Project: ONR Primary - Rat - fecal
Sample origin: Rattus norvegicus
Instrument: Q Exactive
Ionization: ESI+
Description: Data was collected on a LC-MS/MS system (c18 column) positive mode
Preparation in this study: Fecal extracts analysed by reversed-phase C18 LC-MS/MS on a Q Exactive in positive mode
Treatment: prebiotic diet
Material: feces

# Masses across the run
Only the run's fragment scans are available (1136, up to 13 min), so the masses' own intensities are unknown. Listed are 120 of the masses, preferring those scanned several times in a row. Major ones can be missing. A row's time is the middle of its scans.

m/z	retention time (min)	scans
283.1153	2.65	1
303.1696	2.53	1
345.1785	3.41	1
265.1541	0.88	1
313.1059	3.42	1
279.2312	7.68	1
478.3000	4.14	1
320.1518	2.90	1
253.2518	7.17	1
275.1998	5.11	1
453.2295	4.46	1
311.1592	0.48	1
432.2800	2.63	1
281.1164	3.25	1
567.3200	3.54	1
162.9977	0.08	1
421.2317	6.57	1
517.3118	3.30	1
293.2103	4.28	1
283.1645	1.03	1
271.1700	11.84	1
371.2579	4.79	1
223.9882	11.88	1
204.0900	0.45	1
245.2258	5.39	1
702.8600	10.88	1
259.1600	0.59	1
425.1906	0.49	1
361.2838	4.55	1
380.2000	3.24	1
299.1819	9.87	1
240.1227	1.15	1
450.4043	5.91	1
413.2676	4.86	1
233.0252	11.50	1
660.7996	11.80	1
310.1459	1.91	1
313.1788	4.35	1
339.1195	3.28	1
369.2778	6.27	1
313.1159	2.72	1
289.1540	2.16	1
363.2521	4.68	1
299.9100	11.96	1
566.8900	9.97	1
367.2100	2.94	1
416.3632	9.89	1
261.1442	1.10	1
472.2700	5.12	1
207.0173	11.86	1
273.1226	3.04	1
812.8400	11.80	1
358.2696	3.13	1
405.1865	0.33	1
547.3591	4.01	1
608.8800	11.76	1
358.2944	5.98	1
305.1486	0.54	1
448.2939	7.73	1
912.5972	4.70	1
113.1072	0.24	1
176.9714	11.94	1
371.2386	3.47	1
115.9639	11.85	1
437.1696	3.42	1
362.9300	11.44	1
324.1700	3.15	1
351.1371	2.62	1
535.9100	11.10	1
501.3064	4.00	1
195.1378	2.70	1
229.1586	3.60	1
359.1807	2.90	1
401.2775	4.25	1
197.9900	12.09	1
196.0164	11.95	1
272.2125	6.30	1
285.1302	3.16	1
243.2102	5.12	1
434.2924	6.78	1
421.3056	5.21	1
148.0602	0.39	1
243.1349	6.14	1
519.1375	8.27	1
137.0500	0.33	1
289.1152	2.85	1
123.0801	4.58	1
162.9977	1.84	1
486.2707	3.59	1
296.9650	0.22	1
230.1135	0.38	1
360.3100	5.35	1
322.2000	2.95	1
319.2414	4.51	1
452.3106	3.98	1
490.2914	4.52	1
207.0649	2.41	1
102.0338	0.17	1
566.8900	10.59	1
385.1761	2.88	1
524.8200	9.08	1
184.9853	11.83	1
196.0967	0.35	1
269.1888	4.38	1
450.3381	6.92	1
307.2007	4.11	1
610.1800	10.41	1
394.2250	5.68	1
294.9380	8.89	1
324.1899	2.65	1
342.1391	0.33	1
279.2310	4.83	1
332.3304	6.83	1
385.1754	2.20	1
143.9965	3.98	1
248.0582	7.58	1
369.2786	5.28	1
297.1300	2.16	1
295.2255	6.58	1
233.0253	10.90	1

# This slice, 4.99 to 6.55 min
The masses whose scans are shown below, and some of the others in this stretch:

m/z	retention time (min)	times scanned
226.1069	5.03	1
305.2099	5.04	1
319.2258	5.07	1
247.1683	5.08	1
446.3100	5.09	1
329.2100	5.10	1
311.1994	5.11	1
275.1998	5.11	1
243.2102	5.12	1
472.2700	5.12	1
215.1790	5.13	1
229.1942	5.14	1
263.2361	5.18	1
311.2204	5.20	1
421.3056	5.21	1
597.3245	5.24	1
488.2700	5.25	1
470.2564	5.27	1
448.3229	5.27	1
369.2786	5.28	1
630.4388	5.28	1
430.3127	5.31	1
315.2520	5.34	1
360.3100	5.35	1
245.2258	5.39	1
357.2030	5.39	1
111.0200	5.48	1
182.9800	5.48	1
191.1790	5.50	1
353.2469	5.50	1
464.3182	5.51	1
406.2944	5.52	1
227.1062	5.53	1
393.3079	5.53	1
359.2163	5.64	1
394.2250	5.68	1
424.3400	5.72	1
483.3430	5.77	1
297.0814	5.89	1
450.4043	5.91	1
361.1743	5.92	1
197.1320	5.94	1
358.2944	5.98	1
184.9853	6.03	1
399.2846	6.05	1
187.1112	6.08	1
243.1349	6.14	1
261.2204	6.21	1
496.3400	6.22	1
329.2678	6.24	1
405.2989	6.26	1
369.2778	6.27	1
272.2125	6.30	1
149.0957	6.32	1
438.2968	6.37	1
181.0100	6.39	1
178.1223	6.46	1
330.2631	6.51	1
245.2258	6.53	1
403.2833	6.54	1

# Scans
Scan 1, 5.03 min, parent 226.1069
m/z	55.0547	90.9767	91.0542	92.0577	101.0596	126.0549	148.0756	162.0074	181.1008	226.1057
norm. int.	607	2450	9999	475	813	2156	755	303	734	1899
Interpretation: Tentative composition C11H16NO4+. (p = 0.73).
Peak formulas, by exact mass:
226.1057: precursor
148.0756: C9H10NO+ loss of C2H6O3
126.0549: C6H8NO2+
101.0596: C5H9O2+
91.0542: C7H7+
55.0547: C4H7+

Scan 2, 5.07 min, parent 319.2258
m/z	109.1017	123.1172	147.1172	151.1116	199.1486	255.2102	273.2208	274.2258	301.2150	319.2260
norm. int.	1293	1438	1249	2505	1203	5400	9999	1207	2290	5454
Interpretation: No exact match. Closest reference: 7-hydroxy-1,4a-dimethyl-9-oxo-7-propan-2-yl-2,3,4,4b,5,6,10,10a-octahydrophenanthrene-1-carboxylic acid, CC(C)C1(O)C=C2C(=O)CC3C(C)(C(=O)O)CCCC3(C)C2CC1 ([M+H-H2O]+ 317.2111), shifted by +2.0157 (+H2). 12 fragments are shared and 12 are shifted. That gives C20H31O3+. Suggests two more hydrogens (a reduced form). Treat the relationship as a lead only.
Peak formulas, by exact mass:
319.2260: precursor
301.2150: C20H29O2+ loss of H2O
273.2208: C19H29O+ loss of CH2O2
255.2102: C19H27+ loss of CH2O2 + H2O
199.1486: C15H19+
151.1116: C10H15O+
147.1172: C11H15+
123.1172: C9H15+
109.1017: C8H13+

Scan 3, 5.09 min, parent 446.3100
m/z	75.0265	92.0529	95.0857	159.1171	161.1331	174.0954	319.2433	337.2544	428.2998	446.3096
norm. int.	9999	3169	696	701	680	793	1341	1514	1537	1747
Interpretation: Tentative composition C27H44NO2S+. (p = 0.72).
Peak formulas, by exact mass:
446.3096: precursor
428.2998: C27H42NOS+ loss of H2O
337.2544: C21H37OS+
319.2433: C24H31+
174.0954: C8H16NOS+
161.1331: C12H17+
159.1171: C12H15+
95.0857: C7H11+
92.0529: C3H10NS+
75.0265: C3H7S+
Possible structures (probability):
CSCCNC(=O)CCC(C)C1CCC2C3C(O)C(O)C4CC(O)CCC4(C)C3CCC12C as [M+H-2H2O]+, p=17%
CSCCNC(=O)CCC(C)C1CCC2C3C(O)CC4CC(=O)CCC4(C)C3CCC12C as [M+H-H2O]+ (in silico), p=6%
none of these, p=77%

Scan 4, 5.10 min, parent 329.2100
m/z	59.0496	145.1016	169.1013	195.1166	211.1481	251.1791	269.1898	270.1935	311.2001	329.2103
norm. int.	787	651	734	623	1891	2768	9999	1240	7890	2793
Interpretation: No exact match. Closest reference: 9-hydroxy-7-(2-hydroxypropan-2-yl)-1,4a-dimethyl-2,3,4,9,10,10a-hexahydrophenanthrene-1-carboxylic acid, CC(C)(O)c1ccc2c(c1)C(O)CC1C(C)(C(=O)O)CCCC21C ([M+H-H2O]+ 315.1955), shifted by +14.0157 (+CH2). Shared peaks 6, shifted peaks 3. Ion formula C21H29O3+. Suggests one more CH2 (methylated form or homolog). The scaffold is a hypothesis.
Peak formulas, by exact mass:
329.2103: precursor
311.2001: C21H27O2+ loss of H2O
269.1898: C19H25O+ loss of C2H4O2
251.1791: C19H23+ loss of C2H6O3
211.1481: C16H19+
195.1166: C15H15+
169.1013: C13H13+
145.1016: C11H13+
59.0496: C3H7O+

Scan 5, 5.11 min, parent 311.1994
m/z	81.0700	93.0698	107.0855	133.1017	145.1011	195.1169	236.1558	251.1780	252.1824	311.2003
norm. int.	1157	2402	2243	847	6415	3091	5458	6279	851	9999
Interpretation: The ion is C21H27O2+. (p = 1.00).
Peak formulas, by exact mass:
311.2003: precursor
236.1558: C18H20+•
195.1169: C15H15+
145.1011: C11H13+
133.1017: C10H13+
107.0855: C8H11+
93.0698: C7H9+
81.0700: C6H9+
Possible structures (probability):
Methyl 7,15-dihydroxydehydroabietate, COC(=O)C1(C)CCCC2(C)c3ccc(C(C)(C)O)cc3C(O)CC12 as [M+H-2H2O]+, p=19%
COC(=O)C1(C)CCCC2(C)C1=CC(O)c1cc(C(C)C)ccc12 as [M+H-H2O]+, p=17%
none of these, p=64%

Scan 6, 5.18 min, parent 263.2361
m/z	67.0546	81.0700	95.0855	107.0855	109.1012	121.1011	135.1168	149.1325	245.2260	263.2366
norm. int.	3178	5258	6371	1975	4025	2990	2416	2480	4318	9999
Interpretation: The ion is C18H31O+. (p = 1.00).
Peak formulas, by exact mass:
263.2366: precursor
245.2260: C18H29+ loss of H2O
149.1325: C11H17+
135.1168: C10H15+
121.1011: C9H13+
109.1012: C8H13+
107.0855: C8H11+
95.0855: C7H11+
81.0700: C6H9+
67.0546: C5H7+

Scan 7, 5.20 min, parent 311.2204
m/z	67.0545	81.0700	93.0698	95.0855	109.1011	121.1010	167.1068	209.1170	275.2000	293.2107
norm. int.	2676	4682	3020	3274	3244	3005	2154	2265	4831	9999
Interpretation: The ion is C18H31O4+. (p = 1.00).
Peak formulas, by exact mass:
293.2107: C18H29O3+ loss of H2O
275.2000: C18H27O2+ loss of 2 H2O
209.1170: C12H17O3+
167.1068: C10H15O2+
121.1010: C9H13+
109.1011: C8H13+
95.0855: C7H11+
93.0698: C7H9+
81.0700: C6H9+
67.0545: C5H7+

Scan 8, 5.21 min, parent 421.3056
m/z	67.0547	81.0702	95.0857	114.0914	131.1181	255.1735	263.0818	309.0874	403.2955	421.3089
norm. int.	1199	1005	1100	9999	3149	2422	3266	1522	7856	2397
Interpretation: Likely formula C24H40N2O4 ([M+H]+, ion C24H41N2O4+). A better scan would help confirm this. (p = 0.77).
Peak formulas, by exact mass:
421.3089: precursor
403.2955: C24H39N2O3+ loss of H2O
131.1181: C6H15N2O+
114.0914: C6H12NO+
95.0857: C7H11+
81.0702: C6H9+
67.0547: C5H7+

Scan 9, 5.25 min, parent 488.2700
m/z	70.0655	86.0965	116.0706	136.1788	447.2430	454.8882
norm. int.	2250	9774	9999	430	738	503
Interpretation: Low-mass fragments fit 116.0706 C5H10NO2+, 86.0965 C5H12N+, 70.0655 C4H8N+. Ranked ion formulas (unconfirmed): C20H42NO12+, score 0.70.

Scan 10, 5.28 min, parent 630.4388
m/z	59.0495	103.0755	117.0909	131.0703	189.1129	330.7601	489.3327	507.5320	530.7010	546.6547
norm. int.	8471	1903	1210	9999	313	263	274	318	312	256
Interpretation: Likely formula C30H60O12 ([M+NH4]+, ion C30H64NO12+). (p = 0.95).
Peak formulas, by exact mass:
131.0703: C6H11O3+
117.0909: C6H13O2+
103.0755: C5H11O2+
59.0495: C3H7O+
Possible structures for C30H60O12 [M+NH4]+ (probability):
CC(O)COC(C)COC(C)COC(C)COC(C)COC(C)COC(C)COC(C)COC(C)COC(C)C(=O)O (in silico), p=11%
CC(O)COC(C)COC(C)COC(C)COC(C)COC(C)COC(C)COC(C)COC(C)COCCC(=O)O, p=4%
none of these, p=85%

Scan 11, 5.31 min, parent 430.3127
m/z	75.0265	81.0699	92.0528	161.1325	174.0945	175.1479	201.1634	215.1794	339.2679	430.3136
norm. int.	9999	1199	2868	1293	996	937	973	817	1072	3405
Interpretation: Tentative composition C27H44NOS+. (p = 0.81).
Peak formulas, by exact mass:
430.3136: precursor
339.2679: C24H35O+ loss of C3H9NS
215.1794: C16H23+
201.1634: C15H21+
175.1479: C13H19+
174.0945: C8H16NOS+
161.1325: C12H17+
92.0528: C3H10NS+
81.0699: C6H9+
75.0265: C3H7S+

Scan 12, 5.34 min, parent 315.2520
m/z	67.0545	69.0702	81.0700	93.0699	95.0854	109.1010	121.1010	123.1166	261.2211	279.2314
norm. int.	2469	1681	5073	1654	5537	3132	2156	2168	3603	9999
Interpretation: The ion is C18H35O4+. (p = 1.00).
Peak formulas, by exact mass:
279.2314: C18H31O2+ loss of 2 H2O
261.2211: C18H29O+ loss of 3 H2O
123.1166: C9H15+
121.1010: C9H13+
109.1010: C8H13+
95.0854: C7H11+
93.0699: C7H9+
81.0700: C6H9+
69.0702: C5H9+
67.0545: C5H7+

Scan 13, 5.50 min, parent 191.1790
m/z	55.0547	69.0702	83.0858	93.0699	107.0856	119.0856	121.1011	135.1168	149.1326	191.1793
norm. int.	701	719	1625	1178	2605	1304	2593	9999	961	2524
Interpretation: The ion is C14H23+. (p = 1.00).
Peak formulas, by exact mass:
191.1793: precursor
149.1326: C11H17+ loss of C3H6
135.1168: C10H15+ loss of C4H8
121.1011: C9H13+ loss of C5H10
119.0856: C9H11+ loss of C5H12
107.0856: C8H11+ loss of C6H12
93.0699: C7H9+ loss of C7H14
83.0858: C6H11+
69.0702: C5H9+
55.0547: C4H7+

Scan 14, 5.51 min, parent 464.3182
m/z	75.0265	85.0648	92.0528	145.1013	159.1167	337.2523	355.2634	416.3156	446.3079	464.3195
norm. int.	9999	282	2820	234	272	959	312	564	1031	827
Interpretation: The ion is C27H46NO3S+. (p = 0.96).
Peak formulas, by exact mass:
464.3195: precursor
446.3079: C27H44NO2S+ loss of H2O
416.3156: C26H42NO3+ loss of CH4S
337.2523: C24H33O+
92.0528: C3H10NS+
75.0265: C3H7S+

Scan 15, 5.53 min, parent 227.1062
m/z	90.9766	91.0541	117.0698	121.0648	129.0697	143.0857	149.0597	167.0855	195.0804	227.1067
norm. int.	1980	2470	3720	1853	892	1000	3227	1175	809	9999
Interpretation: The ion is C15H15O2+. (p = 1.00).
Peak formulas, by exact mass:
227.1067: precursor
195.0804: C14H11O+ loss of CH4O
167.0855: C13H11+ loss of C2H4O2
149.0597: C9H9O2+ loss of C6H6
143.0857: C11H11+ loss of C4H4O2
129.0697: C10H9+ loss of C5H6O2
121.0648: C8H9O+
117.0698: C9H9+
91.0541: C7H7+

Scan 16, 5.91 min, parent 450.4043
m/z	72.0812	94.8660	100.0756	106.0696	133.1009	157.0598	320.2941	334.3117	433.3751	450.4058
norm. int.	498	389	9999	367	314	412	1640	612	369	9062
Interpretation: Likely formula C27H51N3O2 ([M+H]+, ion C27H52N3O2+). (p = 0.87).
Peak formulas, by exact mass:
450.4058: precursor
334.3117: C22H40NO+
320.2941: C21H38NO+
100.0756: C5H10NO+
72.0812: C4H10N+
Possible structures for C27H51N3O2 [M+H]+ (probability):
CCCCCC=CCC=CCCCCCCCC(=O)NCCCCNCCCNC(C)=O (in silico), p=14%
none of these, p=86%

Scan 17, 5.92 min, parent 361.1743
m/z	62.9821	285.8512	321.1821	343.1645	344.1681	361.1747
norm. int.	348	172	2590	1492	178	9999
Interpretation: Precursor loses H2O to 343.1645. Ranked ion formulas (unconfirmed): C19H25N2O5+, score 0.59. If right, neutral C19H24N2O5, [M+H]+.

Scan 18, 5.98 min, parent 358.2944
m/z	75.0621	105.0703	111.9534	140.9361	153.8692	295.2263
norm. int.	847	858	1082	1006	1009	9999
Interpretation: The ion is C20H40NO4+. (p = 0.91).
Peak formulas, by exact mass:
295.2263: C18H31O3+
105.0703: C8H9+

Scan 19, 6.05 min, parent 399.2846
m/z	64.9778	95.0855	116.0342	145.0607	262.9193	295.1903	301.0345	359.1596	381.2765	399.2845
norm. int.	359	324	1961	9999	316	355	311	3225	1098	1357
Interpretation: The ion is C21H39N2O5+. Another ion of the same compound would help confirm this. (p = 0.92).
Peak formulas, by exact mass:
399.2845: precursor
381.2765: C21H37N2O4+ loss of H2O
145.0607: C5H9N2O3+
116.0342: C4H6NO3+

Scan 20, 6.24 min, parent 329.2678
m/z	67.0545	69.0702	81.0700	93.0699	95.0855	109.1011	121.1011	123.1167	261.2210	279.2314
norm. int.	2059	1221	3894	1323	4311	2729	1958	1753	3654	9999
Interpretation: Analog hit: FA 18:1;O methyl ester | [M+H-H2O]+ | delta +34.0055 | +H2O2. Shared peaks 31, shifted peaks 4. Ion formula C19H37O4+. Treat the relationship as a lead only.
Peak formulas, by exact mass:
279.2314: C18H31O2+
123.1167: C9H15+
121.1011: C9H13+
109.1011: C8H13+
95.0855: C7H11+
93.0699: C7H9+
81.0700: C6H9+
69.0702: C5H9+
67.0545: C5H7+

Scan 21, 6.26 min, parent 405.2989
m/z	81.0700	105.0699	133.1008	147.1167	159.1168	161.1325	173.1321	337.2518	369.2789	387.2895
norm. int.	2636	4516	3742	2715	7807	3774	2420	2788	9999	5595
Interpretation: C25H40O4, [M+H]+: COC(=O)CCC(C)C1CCC2C3CC(=O)C4CC(O)CCC4(C)C3CCC12C or an isomer (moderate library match).
Peak formulas, by exact mass:
387.2895: C25H39O3+ loss of H2O
369.2789: C25H37O2+ loss of 2 H2O
173.1321: C13H17+
161.1325: C12H17+
159.1168: C12H15+
147.1167: C11H15+
133.1008: C10H13+
105.0699: C8H9+
81.0700: C6H9+

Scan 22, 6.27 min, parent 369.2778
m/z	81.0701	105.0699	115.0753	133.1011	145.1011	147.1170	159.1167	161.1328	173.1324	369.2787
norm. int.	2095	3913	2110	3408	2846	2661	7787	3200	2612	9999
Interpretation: Comes out with scan 21, and together they fit one molecule, C25H40O4, as [M+H]+ there and [M+H-2H2O]+ here. The ion is then C25H37O2+.
Peak formulas, by exact mass:
369.2787: precursor
173.1324: C13H17+
161.1328: C12H17+
159.1167: C12H15+
147.1170: C11H15+
145.1011: C11H13+
133.1011: C10H13+
115.0753: C6H11O2+
105.0699: C8H9+
81.0701: C6H9+

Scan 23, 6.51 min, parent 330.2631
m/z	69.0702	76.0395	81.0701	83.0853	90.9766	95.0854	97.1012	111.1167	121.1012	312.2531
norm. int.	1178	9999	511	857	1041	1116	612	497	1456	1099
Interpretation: [M+H]+, C18H35NO4, CCCCCCCCCCCCCC(O)CC(=O)NCC(=O)O, 3-hydroxyhexadecanoyl glycine [level 2] Chain, branch and double-bond positions are not determined.
Peak formulas, by exact mass:
312.2531: C18H34NO3+ loss of H2O
121.1012: C9H13+
111.1167: C8H15+
97.1012: C7H13+
95.0854: C7H11+
83.0853: C6H11+
81.0701: C6H9+
76.0395: C2H6NO2+
69.0702: C5H9+

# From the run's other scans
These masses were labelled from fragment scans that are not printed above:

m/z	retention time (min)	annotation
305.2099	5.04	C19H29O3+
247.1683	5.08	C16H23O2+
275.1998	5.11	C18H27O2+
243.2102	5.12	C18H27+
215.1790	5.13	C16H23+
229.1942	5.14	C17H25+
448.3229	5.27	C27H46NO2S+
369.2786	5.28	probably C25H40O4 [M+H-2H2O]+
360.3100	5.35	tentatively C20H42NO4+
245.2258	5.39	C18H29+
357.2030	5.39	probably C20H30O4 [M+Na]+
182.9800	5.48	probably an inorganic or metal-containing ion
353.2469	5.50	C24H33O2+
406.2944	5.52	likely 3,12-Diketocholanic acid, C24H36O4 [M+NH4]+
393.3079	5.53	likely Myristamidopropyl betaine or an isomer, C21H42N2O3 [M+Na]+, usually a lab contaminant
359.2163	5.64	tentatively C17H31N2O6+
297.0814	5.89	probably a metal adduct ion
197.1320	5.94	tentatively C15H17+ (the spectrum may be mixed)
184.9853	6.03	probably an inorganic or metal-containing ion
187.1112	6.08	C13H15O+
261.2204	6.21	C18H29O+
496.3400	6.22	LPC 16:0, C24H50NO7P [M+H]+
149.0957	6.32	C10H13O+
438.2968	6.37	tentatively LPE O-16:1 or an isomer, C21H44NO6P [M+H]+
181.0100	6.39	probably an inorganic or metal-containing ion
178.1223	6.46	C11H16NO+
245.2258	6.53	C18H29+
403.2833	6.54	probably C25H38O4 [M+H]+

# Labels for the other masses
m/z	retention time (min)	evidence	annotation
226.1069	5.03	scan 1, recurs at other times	tentatively C11H16NO4+ (perhaps background, or a peak's tail)
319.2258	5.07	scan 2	C20H31O3+
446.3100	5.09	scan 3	tentatively C27H44NO2S+
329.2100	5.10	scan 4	C21H29O3+
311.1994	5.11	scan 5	C21H27O2+
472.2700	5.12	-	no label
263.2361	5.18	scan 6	C18H31O+
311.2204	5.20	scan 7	C18H31O4+
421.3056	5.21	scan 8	probably C24H40N2O4 [M+H]+
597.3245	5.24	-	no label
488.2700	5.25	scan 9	no label
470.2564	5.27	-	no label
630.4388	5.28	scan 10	probably C30H60O12 [M+NH4]+
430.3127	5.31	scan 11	tentatively C27H44NOS+
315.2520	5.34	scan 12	C18H35O4+
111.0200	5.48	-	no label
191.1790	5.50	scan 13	C14H23+
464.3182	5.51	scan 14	C27H46NO3S+
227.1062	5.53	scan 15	C15H15O2+
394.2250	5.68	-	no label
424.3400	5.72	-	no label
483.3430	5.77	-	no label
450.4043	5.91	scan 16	probably C27H51N3O2 [M+H]+
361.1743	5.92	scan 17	no label
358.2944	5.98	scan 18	C20H40NO4+
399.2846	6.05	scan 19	probably C21H39N2O5+
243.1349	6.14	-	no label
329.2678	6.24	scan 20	C19H37O4+
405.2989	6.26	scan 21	tentatively COC(=O)CCC(C)C1CCC2C3CC(=O)C4CC(O)CCC4(C)C3CCC12C or an isomer, C25H40O4 [M+H]+
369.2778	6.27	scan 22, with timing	probably [M+H-2H2O]+ of the molecule that gives 405.2989 (C25H40O4)
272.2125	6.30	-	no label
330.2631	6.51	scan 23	putatively 3-hydroxyhexadecanoyl glycine or an isomer, C18H35NO4 [M+H]+

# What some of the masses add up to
- At 6.26 min, 2 masses probably come from one molecule, tentatively COC(=O)CCC(C)C1CCC2C3CC(=O)C4CC(O)CCC4(C)C3CCC12C or an isomer (C25H40O4): 405.2989 [M+H]+ and 369.2778 [M+H-2H2O]+.